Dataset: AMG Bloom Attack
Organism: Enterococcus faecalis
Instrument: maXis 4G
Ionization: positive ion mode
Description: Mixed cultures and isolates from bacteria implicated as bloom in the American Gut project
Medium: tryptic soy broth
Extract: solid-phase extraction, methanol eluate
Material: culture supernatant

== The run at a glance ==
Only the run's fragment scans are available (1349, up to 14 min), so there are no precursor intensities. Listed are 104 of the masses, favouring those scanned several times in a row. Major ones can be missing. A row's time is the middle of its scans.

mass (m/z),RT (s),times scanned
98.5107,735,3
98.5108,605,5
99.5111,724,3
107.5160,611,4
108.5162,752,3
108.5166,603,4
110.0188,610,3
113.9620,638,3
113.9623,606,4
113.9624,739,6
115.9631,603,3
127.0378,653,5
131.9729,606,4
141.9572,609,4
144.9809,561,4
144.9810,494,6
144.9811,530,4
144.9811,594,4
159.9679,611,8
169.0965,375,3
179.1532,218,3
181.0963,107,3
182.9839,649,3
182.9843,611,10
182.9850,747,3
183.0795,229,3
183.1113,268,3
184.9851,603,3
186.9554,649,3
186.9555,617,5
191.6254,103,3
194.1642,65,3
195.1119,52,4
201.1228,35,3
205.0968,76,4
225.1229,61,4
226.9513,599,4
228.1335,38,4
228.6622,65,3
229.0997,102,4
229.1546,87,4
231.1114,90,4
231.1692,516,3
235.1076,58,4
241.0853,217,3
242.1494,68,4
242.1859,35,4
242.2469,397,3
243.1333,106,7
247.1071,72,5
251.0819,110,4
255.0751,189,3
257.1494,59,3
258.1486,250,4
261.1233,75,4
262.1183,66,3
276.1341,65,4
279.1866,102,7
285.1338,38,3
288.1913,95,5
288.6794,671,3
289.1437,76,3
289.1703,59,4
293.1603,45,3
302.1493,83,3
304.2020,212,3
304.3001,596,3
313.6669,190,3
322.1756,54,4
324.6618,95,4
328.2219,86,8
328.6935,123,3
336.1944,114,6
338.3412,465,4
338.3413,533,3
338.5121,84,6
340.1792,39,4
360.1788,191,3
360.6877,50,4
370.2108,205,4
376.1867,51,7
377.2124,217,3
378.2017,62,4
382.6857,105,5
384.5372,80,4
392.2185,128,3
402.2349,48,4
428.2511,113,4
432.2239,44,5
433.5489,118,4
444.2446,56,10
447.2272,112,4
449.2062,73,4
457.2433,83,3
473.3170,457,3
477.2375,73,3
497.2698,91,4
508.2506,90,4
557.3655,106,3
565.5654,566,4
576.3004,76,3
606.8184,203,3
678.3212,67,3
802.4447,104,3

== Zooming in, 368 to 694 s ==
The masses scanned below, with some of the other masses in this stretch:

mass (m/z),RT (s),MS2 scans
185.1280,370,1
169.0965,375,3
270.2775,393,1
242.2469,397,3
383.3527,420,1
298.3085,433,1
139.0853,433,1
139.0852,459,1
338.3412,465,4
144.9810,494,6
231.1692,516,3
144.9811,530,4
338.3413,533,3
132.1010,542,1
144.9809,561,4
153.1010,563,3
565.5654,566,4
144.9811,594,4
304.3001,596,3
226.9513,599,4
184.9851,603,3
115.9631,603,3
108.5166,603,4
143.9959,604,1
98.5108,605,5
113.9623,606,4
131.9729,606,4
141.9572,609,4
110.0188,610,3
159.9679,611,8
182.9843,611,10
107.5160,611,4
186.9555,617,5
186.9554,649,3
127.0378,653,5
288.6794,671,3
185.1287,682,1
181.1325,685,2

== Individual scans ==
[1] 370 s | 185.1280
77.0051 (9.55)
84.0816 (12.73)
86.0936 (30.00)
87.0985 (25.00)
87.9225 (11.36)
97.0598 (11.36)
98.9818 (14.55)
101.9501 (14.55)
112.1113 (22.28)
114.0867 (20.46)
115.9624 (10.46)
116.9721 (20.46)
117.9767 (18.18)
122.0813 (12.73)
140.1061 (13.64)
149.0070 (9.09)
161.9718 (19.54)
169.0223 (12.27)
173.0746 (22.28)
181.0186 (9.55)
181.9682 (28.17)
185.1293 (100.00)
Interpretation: Ion formula probably C9H17N2O2+. This scan alone may not settle the call. Some main peaks are unassigned, so the spectrum may be mixed.

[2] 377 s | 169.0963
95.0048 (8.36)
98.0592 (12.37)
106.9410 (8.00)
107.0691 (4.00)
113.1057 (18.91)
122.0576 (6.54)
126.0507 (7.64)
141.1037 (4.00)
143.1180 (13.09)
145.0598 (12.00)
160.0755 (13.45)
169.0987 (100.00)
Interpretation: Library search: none. No confident formula. Small ions: 113.1057 C6H13N2+.

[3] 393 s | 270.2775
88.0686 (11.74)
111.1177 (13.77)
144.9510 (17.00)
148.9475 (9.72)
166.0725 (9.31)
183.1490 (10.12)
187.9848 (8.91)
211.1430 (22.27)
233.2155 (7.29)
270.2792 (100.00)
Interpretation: Ion formula probably C17H36NO+. This scan alone may not settle the call.

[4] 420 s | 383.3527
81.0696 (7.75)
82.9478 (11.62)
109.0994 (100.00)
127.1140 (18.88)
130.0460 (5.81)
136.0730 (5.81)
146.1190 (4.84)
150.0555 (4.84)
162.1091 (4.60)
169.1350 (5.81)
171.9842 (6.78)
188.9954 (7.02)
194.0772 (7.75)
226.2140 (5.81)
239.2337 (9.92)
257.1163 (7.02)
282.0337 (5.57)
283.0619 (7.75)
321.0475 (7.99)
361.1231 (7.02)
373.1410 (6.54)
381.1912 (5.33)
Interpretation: Ion formula probably C24H47O3+. Confidence 0.58.
Chance of each structure for C24H46O3 [M+H]+:
  4-(oxolan-2-yl)butan-2-yl hexadecanoate, CCCCCCCCCCCCCCCC(=O)OC(C)CCC1CCCO1 10%
  other 90%
Peak formulas, by exact mass:
  m/z 109.0994 C8H13+
  m/z 81.0696 C6H9+

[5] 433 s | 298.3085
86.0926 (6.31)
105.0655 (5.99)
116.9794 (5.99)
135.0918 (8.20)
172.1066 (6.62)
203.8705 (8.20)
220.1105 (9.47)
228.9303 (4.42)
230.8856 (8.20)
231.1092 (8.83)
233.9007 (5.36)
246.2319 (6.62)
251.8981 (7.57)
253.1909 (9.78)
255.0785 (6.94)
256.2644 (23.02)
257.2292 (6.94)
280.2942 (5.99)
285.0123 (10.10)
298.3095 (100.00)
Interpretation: Ion formula probably C19H40NO+. This scan alone may not settle the call.

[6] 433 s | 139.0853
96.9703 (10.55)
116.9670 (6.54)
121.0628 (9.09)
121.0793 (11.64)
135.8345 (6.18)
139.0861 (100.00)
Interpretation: Ion formula probably C7H11N2O+. This scan alone may not settle the call.

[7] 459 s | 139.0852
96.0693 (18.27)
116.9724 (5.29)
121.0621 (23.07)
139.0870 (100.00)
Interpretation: Ion formula probably C7H11N2O+. This scan alone may not settle the call.

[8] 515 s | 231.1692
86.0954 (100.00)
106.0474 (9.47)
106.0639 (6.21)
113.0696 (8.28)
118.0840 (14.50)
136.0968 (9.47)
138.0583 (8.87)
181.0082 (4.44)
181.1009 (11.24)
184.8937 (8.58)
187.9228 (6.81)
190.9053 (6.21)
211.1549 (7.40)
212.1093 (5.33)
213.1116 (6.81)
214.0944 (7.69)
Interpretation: [M+H]+ of C11H22N2O3; a weak lead is H-Ile-Val-OH, CCC(C)C(N)C(=O)NC(C(=O)O)C(C)C or something close to it. This scan alone may not settle the call. Confidence 0.53.
Chance of each structure for C11H22N2O3 [M+H]+:
  H-Ile-Val-OH, CCC(C)C(N)C(=O)NC(C(=O)O)C(C)C 47%
  Leucylvaline, CC(C)CC(N)C(=O)NC(C(=O)O)C(C)C 6%
  other 47%
Peak formulas, by exact mass:
  m/z 136.0968 C5H14NO3+ loss of C6H9N
  m/z 113.0696 C5H9N2O+ loss of C6H14O2
  m/z 106.0639 C7H8N+
  m/z 86.0954 C5H12N+ loss of C6H11NO3

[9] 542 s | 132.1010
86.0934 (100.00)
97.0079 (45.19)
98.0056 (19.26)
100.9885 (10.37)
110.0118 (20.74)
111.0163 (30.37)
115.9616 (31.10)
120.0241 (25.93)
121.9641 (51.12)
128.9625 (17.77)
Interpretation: Ion formula C6H14NO2+; adduct and structure open. This scan alone may not settle the call. Some main peaks are unassigned, so the spectrum may be mixed.

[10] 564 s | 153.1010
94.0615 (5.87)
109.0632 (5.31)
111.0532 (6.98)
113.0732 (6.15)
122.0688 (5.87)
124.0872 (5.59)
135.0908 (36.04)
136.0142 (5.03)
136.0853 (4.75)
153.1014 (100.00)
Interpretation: Likely formula C8H12N2O ([M+H]+, ion C8H13N2O+). This scan alone may not settle the call. Confidence 0.84.
Chance of each structure for C8H12N2O [M+H]+:
  CCc1cnc(CCO)cn1 (in silico) 13%
  Cc1cnc(CCO)c(C)n1 (in silico) 3%
  2-(3,6-dimethylpyrazin-2-yl)ethanol, Cc1cnc(C)c(CCO)n1 3%
  other 81%
Peak formulas, by exact mass:
  m/z 153.1014 C8H13N2O+ precursor
  m/z 135.0908 C8H11N2+ loss of H2O
  m/z 109.0632 C7H9O+ loss of CH4N2

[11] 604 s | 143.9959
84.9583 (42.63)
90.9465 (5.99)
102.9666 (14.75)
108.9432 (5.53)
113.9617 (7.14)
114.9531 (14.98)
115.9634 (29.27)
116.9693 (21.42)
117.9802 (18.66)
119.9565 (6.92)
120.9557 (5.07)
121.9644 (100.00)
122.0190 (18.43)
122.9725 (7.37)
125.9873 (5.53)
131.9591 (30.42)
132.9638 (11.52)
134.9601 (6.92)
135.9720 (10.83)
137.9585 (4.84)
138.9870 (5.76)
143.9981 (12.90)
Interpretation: Likely inorganic or metal-containing ion. Confidence 0.80.

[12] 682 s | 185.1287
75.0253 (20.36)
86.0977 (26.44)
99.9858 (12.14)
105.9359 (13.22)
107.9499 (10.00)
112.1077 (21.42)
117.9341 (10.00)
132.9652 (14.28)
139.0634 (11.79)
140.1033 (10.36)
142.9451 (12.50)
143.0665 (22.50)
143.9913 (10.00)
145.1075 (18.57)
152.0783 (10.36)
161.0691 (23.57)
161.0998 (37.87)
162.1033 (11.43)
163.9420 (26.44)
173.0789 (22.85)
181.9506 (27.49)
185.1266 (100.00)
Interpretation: Ion formula probably C9H17N2O2+. This scan alone may not settle the call. Some main peaks are unassigned, so the spectrum may be mixed.

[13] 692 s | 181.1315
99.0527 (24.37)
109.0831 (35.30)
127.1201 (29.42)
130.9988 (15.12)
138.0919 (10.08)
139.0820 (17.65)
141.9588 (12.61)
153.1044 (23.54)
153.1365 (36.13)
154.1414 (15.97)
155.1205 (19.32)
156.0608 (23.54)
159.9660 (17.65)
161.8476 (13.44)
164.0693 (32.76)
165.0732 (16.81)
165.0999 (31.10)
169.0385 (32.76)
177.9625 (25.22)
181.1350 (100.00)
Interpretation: Ion formula probably C10H17N2O+. This scan alone may not settle the call. Some main peaks are unassigned, so the spectrum may be mixed.

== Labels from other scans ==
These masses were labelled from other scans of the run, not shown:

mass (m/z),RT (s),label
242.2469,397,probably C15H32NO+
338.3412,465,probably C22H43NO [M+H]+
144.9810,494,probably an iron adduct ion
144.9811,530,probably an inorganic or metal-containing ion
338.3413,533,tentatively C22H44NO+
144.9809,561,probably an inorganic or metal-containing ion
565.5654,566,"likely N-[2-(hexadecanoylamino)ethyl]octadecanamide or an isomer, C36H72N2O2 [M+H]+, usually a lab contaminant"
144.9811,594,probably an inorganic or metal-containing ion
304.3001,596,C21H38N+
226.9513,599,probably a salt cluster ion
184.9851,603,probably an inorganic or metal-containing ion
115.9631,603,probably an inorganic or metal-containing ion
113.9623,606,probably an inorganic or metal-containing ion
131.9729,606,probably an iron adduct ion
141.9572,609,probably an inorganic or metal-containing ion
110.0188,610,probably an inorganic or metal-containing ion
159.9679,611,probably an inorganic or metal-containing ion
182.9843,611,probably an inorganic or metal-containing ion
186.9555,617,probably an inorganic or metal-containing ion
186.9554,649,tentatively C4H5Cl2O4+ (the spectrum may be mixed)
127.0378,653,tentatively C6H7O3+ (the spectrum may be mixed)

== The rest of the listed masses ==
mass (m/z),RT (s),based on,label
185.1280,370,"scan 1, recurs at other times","tentatively C9H17N2O2+ (the spectrum may be mixed) (perhaps background, or a peak's tail)"
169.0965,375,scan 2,unlabelled
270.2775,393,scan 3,tentatively C17H36NO+
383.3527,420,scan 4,tentatively C24H47O3+
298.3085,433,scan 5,tentatively C19H40NO+
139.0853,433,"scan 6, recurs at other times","tentatively C7H11N2O+ (perhaps background, or a peak's tail)"
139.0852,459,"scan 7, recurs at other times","tentatively C7H11N2O+ (perhaps background, or a peak's tail)"
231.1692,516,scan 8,"tentatively H-Ile-Val-OH or an isomer, C11H22N2O3 [M+H]+"
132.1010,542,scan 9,probably C6H14NO2+ (the spectrum may be mixed)
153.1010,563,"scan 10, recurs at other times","probably C8H12N2O [M+H]+ (perhaps background, or a peak's tail)"
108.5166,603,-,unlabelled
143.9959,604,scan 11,probably an inorganic or metal-containing ion
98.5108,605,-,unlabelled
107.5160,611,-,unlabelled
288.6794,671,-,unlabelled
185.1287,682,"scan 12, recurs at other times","tentatively C9H17N2O2+ (the spectrum may be mixed) (perhaps background, or a peak's tail)"
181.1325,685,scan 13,tentatively C10H17N2O+ (the spectrum may be mixed)